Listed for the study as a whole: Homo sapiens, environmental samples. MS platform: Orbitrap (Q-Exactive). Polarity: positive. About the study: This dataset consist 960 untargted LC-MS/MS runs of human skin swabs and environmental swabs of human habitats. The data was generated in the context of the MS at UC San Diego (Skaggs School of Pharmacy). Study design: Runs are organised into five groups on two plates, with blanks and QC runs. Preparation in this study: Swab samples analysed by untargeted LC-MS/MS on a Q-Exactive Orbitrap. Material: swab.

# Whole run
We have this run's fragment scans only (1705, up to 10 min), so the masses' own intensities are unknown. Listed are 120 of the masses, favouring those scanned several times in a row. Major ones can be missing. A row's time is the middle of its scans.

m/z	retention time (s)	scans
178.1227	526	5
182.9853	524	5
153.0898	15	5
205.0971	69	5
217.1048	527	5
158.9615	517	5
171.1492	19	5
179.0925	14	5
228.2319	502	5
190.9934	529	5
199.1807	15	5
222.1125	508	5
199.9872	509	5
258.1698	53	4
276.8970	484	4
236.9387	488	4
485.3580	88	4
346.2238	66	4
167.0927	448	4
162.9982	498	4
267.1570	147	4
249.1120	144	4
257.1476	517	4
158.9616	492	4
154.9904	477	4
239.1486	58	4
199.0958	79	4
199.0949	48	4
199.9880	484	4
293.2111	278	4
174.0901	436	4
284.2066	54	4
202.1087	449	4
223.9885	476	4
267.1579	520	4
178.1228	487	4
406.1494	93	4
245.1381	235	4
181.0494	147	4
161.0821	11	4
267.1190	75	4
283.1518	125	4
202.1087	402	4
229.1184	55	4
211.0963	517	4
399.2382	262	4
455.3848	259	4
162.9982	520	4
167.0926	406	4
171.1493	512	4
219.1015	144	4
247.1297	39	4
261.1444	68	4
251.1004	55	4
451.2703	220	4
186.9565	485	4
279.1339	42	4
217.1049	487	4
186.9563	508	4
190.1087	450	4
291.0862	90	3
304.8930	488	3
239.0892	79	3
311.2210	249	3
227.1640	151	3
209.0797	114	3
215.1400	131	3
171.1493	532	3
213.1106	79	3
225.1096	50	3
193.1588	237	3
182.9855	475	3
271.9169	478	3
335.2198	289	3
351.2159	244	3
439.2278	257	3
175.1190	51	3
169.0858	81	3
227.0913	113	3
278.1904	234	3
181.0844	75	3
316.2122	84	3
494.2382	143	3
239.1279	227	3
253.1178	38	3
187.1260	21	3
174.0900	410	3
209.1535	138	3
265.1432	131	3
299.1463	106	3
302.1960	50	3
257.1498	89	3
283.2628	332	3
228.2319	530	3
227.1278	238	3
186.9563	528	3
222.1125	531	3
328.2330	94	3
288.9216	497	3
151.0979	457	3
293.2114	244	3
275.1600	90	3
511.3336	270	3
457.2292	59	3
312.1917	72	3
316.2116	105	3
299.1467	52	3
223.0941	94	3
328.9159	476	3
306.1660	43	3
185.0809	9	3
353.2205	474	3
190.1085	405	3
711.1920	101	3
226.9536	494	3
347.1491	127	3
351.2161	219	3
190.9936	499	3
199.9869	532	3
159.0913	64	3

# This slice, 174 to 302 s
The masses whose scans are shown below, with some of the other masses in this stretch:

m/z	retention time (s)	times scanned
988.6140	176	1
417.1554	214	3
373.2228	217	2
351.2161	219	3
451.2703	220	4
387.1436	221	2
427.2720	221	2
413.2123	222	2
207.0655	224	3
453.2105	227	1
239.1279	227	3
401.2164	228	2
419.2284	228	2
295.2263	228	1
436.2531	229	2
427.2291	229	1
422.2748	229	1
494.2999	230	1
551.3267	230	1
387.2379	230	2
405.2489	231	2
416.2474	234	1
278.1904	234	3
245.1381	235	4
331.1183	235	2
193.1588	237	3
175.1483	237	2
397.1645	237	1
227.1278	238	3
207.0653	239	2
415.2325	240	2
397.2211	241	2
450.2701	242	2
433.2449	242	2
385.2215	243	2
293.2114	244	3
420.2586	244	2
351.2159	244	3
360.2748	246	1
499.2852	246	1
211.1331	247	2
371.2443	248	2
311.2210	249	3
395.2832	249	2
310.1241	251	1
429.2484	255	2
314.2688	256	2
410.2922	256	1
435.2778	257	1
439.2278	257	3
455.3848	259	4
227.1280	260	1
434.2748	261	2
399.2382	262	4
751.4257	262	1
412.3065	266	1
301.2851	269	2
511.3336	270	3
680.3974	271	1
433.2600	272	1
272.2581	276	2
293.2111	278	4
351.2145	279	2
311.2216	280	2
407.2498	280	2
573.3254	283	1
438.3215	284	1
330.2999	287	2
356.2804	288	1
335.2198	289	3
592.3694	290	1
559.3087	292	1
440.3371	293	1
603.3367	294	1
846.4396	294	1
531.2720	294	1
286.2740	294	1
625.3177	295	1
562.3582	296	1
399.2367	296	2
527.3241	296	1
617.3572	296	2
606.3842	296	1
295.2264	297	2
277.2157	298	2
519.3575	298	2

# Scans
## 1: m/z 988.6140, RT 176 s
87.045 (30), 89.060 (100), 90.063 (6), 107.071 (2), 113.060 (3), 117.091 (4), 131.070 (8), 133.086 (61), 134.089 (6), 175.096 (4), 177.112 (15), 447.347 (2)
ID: Small ions: 133.086 C6H13O3+, 131.070 C6H11O3+, 89.060 C4H9O2+, 87.045 C4H7O2+. Often a marker: 133.086 (polyethylene glycol unit), 89.060 (polyethylene glycol unit); isomers are possible. No formula scored well. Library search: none.

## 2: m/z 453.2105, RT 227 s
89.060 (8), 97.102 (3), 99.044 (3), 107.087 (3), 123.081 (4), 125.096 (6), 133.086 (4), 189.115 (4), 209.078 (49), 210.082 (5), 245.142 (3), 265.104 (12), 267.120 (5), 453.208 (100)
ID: Ion C21H34NaO9+, likely [M+Na]+ of C21H34O9; structure open. Confidence 0.86.
Fragment ions:
89.060 C4H9O2+
97.102 C7H13+
99.044 C5H7O2+
123.081 C8H11O+
125.096 C8H13O+
133.086 C6H13O3+
209.078 C9H14NaO4+
265.104 C12H18NaO5+
267.120 C12H20NaO5+
453.208 C21H34NaO9+ (precursor)

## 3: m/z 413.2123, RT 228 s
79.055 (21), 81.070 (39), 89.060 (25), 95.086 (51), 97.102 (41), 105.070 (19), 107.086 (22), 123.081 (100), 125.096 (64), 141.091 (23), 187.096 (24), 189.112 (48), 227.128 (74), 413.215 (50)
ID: Small ions: 141.091 C8H13O2+, 125.096 C8H13O+, 123.081 C8H11O+, 107.086 C8H11+, 105.070 C8H9+, 97.102 C7H13+, 95.086 C7H11+, 89.060 C4H9O2+, 81.070 C6H9+, 79.055 C6H7+. Often a marker: 89.060 (polyethylene glycol unit); isomers are possible. Ranked ion formulas (unconfirmed): C16H33N2O10+ 0.34. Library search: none.

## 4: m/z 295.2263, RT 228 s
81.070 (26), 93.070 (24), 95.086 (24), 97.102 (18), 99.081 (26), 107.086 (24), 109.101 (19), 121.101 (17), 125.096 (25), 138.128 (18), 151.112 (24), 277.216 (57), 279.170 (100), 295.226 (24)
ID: Ion C18H31O3+, likely [M+H]+ of C18H30O3; structure open. Confidence 0.87.
Fragment ions:
81.070 C6H9+
93.070 C7H9+
95.086 C7H11+
97.102 C7H13+
99.081 C6H11O+
107.086 C8H11+
109.101 C8H13+
121.101 C9H13+
125.096 C8H13O+
151.112 C10H15O+
277.216 C18H29O2+ (H2O lost)
295.226 C18H31O3+ (precursor)

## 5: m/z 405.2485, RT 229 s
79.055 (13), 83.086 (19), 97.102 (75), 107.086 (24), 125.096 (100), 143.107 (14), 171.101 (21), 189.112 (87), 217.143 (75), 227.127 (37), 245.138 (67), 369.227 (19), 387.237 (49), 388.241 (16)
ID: Ion formula probably C20H37O8+.
Fragment ions:
79.055 C6H7+
83.086 C6H11+
97.102 C7H13+
107.086 C8H11+
125.096 C8H13O+
143.107 C8H15O2+
171.101 C9H15O3+
189.112 C9H17O4+
217.143 C11H21O4+
227.127 C12H19O4+
245.138 C12H21O5+
369.227 C20H33O6+ (2 H2O lost)
387.237 C20H35O7+ (H2O lost)

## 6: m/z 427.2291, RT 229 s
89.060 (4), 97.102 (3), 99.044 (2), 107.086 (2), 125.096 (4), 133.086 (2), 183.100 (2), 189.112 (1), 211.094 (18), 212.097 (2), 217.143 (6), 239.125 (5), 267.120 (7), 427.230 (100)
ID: Ion formula probably C20H36NaO8+.
Fragment ions:
89.060 C4H9O2+
97.102 C7H13+
99.044 C5H7O2+
107.086 C8H11+
125.096 C8H13O+
133.086 C6H13O3+
183.100 C8H16NaO3+
189.112 C9H17O4+
211.094 C9H16NaO4+
217.143 C11H21O4+
239.125 C11H20NaO4+
267.120 C12H20NaO5+
427.230 C20H36NaO8+ (precursor)

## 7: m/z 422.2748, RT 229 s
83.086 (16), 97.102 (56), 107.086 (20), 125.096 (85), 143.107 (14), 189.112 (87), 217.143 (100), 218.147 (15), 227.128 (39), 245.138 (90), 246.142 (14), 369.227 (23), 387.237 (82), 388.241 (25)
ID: Ion formula probably C20H40NO8+.
Fragment ions:
83.086 C6H11+
97.102 C7H13+
107.086 C8H11+
125.096 C8H13O+
143.107 C8H15O2+
189.112 C9H17O4+
217.143 C11H21O4+
227.128 C12H19O4+
245.138 C12H21O5+
369.227 C20H33O6+ (2 H2O + NH3 lost)
387.237 C20H35O7+ (H2O + NH3 lost)

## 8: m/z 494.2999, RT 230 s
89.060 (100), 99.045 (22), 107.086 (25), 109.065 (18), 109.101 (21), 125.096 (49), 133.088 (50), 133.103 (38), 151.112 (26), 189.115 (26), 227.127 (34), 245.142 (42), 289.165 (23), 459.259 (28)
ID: Small ions: 151.112 C10H15O+, 125.096 C8H13O+, 109.101 C8H13+, 109.065 C7H9O+, 107.086 C8H11+, 99.045 C5H7O2+, 89.060 C4H9O2+. Often a marker: 89.060 (polyethylene glycol unit); isomers are possible. No formula scored well. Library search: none.

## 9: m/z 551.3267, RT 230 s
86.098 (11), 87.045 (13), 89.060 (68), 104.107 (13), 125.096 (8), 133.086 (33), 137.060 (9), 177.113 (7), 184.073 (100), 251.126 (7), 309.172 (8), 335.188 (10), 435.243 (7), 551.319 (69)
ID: Small ions: 133.086 C6H13O3+, 125.096 C8H13O+, 104.107 C5H14NO+, 89.060 C4H9O2+, 87.045 C4H7O2+. Often a marker: 133.086 (polyethylene glycol unit), 89.060 (polyethylene glycol unit); isomers are possible. No formula scored well. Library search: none.

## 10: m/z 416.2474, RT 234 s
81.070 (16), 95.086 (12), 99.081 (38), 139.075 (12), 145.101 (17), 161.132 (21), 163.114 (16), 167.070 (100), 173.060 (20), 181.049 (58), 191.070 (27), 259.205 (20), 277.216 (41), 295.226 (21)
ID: Small ions: 161.132 C12H17+, 145.101 C11H13+, 99.081 C6H11O+, 95.086 C7H11+, 81.070 C6H9+. Ranked ion formulas (unconfirmed): C21H38NO5S+ 0.26. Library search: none.

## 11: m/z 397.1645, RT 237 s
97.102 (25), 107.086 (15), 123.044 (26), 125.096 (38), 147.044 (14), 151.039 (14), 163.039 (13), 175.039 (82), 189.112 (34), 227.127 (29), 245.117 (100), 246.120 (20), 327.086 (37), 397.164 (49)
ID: Ion formula probably C23H25O6+. Confidence 0.56.
Fragment ions:
97.102 C7H13+
107.086 C8H11+
123.044 C7H7O2+
125.096 C8H13O+
147.044 C9H7O2+
151.039 C8H7O3+
163.039 C9H7O3+
175.039 C10H7O3+
189.112 C9H17O4+
227.127 C12H19O4+
245.117 C15H17O3+
327.086 C18H15O6+ (C5H10 lost)
397.164 C23H25O6+ (precursor)

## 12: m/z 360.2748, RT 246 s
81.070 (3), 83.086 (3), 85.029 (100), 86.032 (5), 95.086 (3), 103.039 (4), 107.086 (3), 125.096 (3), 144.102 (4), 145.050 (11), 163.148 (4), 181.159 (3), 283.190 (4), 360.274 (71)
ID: Fragments are those of a acylcarnitine. Mass fits CAR 12:0;O, C19H37NO5, as [M+H]+.
Fragment ions:
85.029 C4H5O2+
103.039 C4H7O3+
144.102 C7H14NO2+
145.050 C6H9O4+
360.274 C19H38NO5+ (precursor)

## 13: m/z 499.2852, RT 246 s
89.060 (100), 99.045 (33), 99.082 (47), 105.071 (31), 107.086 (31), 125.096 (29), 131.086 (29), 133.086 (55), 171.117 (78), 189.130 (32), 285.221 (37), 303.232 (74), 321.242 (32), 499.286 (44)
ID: Small ions: 171.117 C13H15+, 133.086 C6H13O3+, 131.086 C10H11+, 125.096 C8H13O+, 107.086 C8H11+, 99.045 C5H7O2+, 89.060 C4H9O2+. Often a marker: 133.086 (polyethylene glycol unit), 89.060 (polyethylene glycol unit); isomers are possible. No formula scored well. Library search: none.

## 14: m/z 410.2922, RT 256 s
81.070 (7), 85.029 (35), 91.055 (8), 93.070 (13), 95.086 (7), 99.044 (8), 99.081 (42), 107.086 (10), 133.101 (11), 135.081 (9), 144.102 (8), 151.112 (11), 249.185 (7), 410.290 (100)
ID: Small ions: 151.112 C10H15O+, 144.102 C7H14NO2+, 135.081 C9H11O+, 133.101 C10H13+, 107.086 C8H11+, 99.081 C6H11O+, 99.044 C5H7O2+, 95.086 C7H11+, 93.070 C7H9+, 91.055 C7H7+, 85.029 C4H5O2+, 81.070 C6H9+. Often a marker: 91.055 (benzyl or tropylium); isomers are possible. No formula scored well. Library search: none.

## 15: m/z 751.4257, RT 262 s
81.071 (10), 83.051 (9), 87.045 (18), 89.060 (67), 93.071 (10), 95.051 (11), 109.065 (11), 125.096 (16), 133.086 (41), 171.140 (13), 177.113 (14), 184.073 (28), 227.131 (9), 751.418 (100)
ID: Small ions: 133.086 C6H13O3+, 125.096 C8H13O+, 109.065 C7H9O+, 89.060 C4H9O2+, 87.045 C4H7O2+. Often a marker: 133.086 (polyethylene glycol unit), 89.060 (polyethylene glycol unit); isomers are possible. No formula scored well. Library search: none.

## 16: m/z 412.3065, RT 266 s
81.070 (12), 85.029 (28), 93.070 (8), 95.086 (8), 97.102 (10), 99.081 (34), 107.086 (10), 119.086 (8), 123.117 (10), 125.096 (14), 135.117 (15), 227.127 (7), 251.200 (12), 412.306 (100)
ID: Ion C23H42NO5+, likely [M+H]+ of C23H41NO5; structure open. Confidence 0.77.
Fragment ions:
81.070 C6H9+
85.029 C4H5O2+
93.070 C7H9+
95.086 C7H11+
97.102 C7H13+
99.081 C6H11O+
107.086 C8H11+
119.086 C9H11+
123.117 C9H15+
125.096 C8H13O+
135.117 C10H15+
227.127 C12H19O4+
251.200 C16H27O2+
412.306 C23H42NO5+ (precursor)

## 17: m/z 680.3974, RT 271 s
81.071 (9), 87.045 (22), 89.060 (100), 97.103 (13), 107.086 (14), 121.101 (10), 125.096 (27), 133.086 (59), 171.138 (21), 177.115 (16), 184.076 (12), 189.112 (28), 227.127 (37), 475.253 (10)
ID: Small ions: 171.138 C10H19O2+, 133.086 C6H13O3+, 125.096 C8H13O+, 121.101 C9H13+, 107.086 C8H11+, 89.060 C4H9O2+, 87.045 C4H7O2+. Often a marker: 133.086 (polyethylene glycol unit), 89.060 (polyethylene glycol unit); isomers are possible. Ranked ion formulas (unconfirmed): C36H58NO11+ 0.12. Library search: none.

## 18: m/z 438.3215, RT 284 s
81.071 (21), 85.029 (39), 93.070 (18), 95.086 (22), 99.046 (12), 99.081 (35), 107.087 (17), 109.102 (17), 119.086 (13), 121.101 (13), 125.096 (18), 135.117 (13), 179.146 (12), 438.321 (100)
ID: Ion formula probably C25H44NO5+. Confidence 0.60.
Fragment ions:
85.029 C4H5O2+
93.070 C7H9+
95.086 C7H11+
99.081 C6H11O+
109.102 C8H13+
119.086 C9H11+
121.101 C9H13+
125.096 C8H13O+
135.117 C10H15+
438.321 C25H44NO5+ (precursor)

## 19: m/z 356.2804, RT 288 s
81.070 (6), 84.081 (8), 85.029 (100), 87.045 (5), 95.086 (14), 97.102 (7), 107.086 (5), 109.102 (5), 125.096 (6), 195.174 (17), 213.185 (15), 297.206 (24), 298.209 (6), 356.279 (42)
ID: Level 3: CAR 13:1 | C20H37NO4 | [M+H]+. The chain is known only by its carbons and double bonds.
Fragment ions:
81.070 C6H9+
84.081 C5H10N+
85.029 C4H5O2+
87.045 C4H7O2+
95.086 C7H11+
97.102 C7H13+
107.086 C8H11+
109.102 C8H13+
125.096 C8H13O+
195.174 C13H23O+
213.185 C13H25O2+
297.206 C17H29O4+ (C3H9N lost)
356.279 C20H38NO4+ (precursor)

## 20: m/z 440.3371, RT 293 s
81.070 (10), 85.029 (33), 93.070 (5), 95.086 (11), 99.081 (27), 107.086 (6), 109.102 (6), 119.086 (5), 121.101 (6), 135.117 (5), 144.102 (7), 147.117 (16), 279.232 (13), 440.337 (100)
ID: Level 3: CAR 18:2;O | C25H45NO5 | [M+H]+.
Fragment ions:
81.070 C6H9+
85.029 C4H5O2+
93.070 C7H9+
95.086 C7H11+
99.081 C6H11O+
107.086 C8H11+
109.102 C8H13+
119.086 C9H11+
121.101 C9H13+
135.117 C10H15+
144.102 C7H14NO2+
147.117 C11H15+
279.232 C18H31O2+
440.337 C25H46NO5+ (precursor)

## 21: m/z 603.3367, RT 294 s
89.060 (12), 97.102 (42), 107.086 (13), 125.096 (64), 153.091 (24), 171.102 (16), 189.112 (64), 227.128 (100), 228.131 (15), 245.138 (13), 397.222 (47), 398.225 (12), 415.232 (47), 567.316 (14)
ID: Ion formula probably C30H51O12+.
Fragment ions:
89.060 C4H9O2+
97.102 C7H13+
107.086 C8H11+
125.096 C8H13O+
153.091 C9H13O2+
171.102 C9H15O3+
189.112 C9H17O4+
227.128 C12H19O4+
245.138 C12H21O5+
397.222 C21H33O7+
415.232 C21H35O8+
567.316 C30H47O10+ (2 H2O lost)

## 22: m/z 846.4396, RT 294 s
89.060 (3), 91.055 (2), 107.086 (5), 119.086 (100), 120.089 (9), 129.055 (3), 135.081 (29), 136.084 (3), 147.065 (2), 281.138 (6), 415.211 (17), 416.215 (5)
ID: Ion formula probably C48H64NO12+. This ion alone may not settle the call. Confidence 0.59.
Fragment ions:
107.086 C8H11+
119.086 C9H11+
135.081 C9H11O+
281.138 C15H21O5+
415.211 C24H31O6+

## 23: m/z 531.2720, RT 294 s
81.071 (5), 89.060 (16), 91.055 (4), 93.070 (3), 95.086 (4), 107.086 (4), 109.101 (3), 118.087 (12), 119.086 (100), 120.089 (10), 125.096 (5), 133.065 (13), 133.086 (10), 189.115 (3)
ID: Small ions: 133.086 C6H13O3+, 119.086 C9H11+, 118.087 C5H12NO2+, 89.060 C4H9O2+. Often a marker: 89.060 (polyethylene glycol unit); isomers are possible. No formula scored well. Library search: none.

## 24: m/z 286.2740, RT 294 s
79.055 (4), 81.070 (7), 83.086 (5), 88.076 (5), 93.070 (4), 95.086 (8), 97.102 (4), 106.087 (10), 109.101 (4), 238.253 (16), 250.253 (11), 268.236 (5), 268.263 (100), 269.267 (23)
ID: Ion C17H36NO2+, likely [M+H]+ of C17H35NO2; structure open. Confidence 0.97. Likely class: Organooxygen compounds.
Fragment ions:
81.070 C6H9+
83.086 C6H11+
88.076 C4H10NO+
93.070 C7H9+
95.086 C7H11+
106.087 C4H12NO2+
238.253 C16H32N+ (CH4O2 lost)
250.253 C17H32N+ (2 H2O lost)
268.263 C17H34NO+ (H2O lost)

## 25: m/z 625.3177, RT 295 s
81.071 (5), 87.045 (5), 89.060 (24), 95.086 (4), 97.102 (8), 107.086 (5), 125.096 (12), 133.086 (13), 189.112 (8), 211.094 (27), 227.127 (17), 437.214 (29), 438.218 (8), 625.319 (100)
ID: Ion formula probably C30H50NaO12+.
Fragment ions:
81.071 C6H9+
87.045 C4H7O2+
89.060 C4H9O2+
95.086 C7H11+
97.102 C7H13+
107.086 C8H11+
125.096 C8H13O+
133.086 C6H13O3+
189.112 C9H17O4+
211.094 C9H16NaO4+
227.127 C12H19O4+
437.214 C21H34NaO8+
625.319 C30H50NaO12+ (precursor)

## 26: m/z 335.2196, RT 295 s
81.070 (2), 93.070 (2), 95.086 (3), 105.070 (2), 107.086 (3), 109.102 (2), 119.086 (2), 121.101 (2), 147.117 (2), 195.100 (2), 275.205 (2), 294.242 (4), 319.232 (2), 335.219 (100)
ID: The ion is C18H32NaO4+.

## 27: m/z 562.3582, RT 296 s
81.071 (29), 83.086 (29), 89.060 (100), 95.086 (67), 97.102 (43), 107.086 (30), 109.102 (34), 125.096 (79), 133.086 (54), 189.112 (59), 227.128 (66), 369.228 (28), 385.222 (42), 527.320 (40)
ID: Ion formula probably C28H52NO10+. This ion alone may not settle the call. Confidence 0.52.
Fragment ions:
81.071 C6H9+
83.086 C6H11+
89.060 C4H9O2+
95.086 C7H11+
97.102 C7H13+
107.086 C8H11+
109.102 C8H13+
125.096 C8H13O+
133.086 C6H13O3+
189.112 C9H17O4+
227.128 C12H19O4+
369.228 C20H33O6+
385.222 C20H33O7+
527.320 C28H47O9+ (H2O + NH3 lost)

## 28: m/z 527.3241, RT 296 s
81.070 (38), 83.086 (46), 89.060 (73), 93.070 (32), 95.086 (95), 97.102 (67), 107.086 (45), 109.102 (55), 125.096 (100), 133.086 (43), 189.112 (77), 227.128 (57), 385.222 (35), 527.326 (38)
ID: Small ions: 133.086 C6H13O3+, 125.096 C8H13O+, 109.102 C8H13+, 107.086 C8H11+, 97.102 C7H13+, 95.086 C7H11+, 93.070 C7H9+, 89.060 C4H9O2+, 83.086 C6H11+, 81.070 C6H9+. Often a marker: 133.086 (polyethylene glycol unit), 89.060 (polyethylene glycol unit); isomers are possible. No formula scored well. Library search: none.

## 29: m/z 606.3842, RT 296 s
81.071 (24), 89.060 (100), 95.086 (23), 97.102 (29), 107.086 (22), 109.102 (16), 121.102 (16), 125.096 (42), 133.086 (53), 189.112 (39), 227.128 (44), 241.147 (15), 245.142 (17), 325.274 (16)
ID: Ion formula probably C30H56NO11+.
Fragment ions:
81.071 C6H9+
89.060 C4H9O2+
95.086 C7H11+
97.102 C7H13+
107.086 C8H11+
109.102 C8H13+
121.102 C9H13+
125.096 C8H13O+
133.086 C6H13O3+
189.112 C9H17O4+
227.128 C12H19O4+
325.274 C20H37O3+

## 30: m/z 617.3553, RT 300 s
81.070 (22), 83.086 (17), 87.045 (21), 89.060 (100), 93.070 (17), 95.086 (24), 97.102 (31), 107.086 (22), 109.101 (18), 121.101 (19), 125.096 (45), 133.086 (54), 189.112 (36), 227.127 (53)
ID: Ion formula probably C31H53O12+. This ion alone may not settle the call. Confidence 0.75.
Fragment ions:
81.070 C6H9+
83.086 C6H11+
87.045 C4H7O2+
89.060 C4H9O2+
93.070 C7H9+
95.086 C7H11+
97.102 C7H13+
107.086 C8H11+
109.101 C8H13+
121.101 C9H13+
125.096 C8H13O+
133.086 C6H13O3+
189.112 C9H17O4+
227.127 C12H19O4+

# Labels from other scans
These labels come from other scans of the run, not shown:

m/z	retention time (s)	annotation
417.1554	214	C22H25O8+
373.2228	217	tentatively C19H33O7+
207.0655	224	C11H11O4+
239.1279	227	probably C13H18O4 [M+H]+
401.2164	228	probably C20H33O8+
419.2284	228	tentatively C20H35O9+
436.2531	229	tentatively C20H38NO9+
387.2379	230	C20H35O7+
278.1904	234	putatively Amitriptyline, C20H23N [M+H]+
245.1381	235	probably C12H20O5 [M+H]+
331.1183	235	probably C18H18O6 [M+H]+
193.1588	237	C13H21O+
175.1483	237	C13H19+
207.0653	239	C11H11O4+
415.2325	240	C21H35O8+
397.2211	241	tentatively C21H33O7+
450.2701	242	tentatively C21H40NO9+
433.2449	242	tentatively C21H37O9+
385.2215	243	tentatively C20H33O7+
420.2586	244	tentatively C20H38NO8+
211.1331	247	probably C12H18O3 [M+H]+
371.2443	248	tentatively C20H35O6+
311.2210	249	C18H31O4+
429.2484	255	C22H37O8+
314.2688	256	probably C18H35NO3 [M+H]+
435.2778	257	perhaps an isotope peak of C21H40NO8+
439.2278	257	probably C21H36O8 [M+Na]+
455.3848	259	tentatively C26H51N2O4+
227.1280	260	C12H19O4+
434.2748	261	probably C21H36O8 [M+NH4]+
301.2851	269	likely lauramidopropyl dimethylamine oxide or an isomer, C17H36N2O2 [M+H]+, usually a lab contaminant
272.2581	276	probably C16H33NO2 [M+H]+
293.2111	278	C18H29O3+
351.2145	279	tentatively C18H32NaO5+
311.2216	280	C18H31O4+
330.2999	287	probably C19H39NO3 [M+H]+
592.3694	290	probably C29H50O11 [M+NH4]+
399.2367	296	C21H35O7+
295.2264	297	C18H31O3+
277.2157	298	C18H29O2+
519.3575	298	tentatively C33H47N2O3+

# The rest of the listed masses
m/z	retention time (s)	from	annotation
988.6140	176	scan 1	unlabelled
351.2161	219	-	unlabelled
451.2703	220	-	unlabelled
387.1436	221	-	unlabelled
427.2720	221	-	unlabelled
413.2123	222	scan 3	unlabelled
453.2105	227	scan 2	probably C21H34O9 [M+Na]+
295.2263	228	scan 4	probably C18H30O3 [M+H]+
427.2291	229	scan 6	tentatively C20H36NaO8+
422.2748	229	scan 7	tentatively C20H40NO8+
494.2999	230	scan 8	unlabelled
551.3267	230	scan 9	unlabelled
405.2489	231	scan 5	tentatively C20H37O8+
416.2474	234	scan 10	unlabelled
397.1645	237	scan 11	tentatively C23H25O6+
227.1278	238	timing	probably [M+H-H2O]+ of the molecule that gives 245.1381 (C12H20O5)
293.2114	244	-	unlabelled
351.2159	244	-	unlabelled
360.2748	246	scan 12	CAR 12:0;O, C19H37NO5 [M+H]+
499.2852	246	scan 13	unlabelled
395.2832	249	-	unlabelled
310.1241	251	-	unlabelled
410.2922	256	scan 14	unlabelled
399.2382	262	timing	probably [M+H-H2O]+ of the molecule that gives 434.2748 (C21H36O8)
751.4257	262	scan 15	unlabelled
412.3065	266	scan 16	probably C23H41NO5 [M+H]+
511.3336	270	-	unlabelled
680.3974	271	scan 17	unlabelled
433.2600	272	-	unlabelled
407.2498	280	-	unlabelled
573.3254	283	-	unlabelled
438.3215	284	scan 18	tentatively C25H44NO5+
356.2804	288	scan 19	CAR 13:1, C20H37NO4 [M+H]+
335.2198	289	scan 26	probably C18H32NaO4+
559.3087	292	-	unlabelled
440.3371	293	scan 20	CAR 18:2;O, C25H45NO5 [M+H]+
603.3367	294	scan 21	tentatively C30H51O12+
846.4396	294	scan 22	tentatively C48H64NO12+
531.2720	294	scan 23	unlabelled
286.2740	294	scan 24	probably C17H35NO2 [M+H]+
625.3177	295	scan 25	tentatively C30H50NaO12+
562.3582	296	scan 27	tentatively C28H52NO10+
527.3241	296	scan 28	unlabelled
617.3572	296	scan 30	tentatively C31H53O12+
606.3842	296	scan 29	tentatively C30H56NO11+

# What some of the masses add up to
- At 235 s, 2 masses probably come from one molecule, C12H20O5: 245.1381 [M+H]+ and 227.1278 [M+H-H2O]+.
- At 261 s, 2 masses probably come from one molecule, C21H36O8: 434.2748 [M+NH4]+ and 399.2382 [M+H-H2O]+.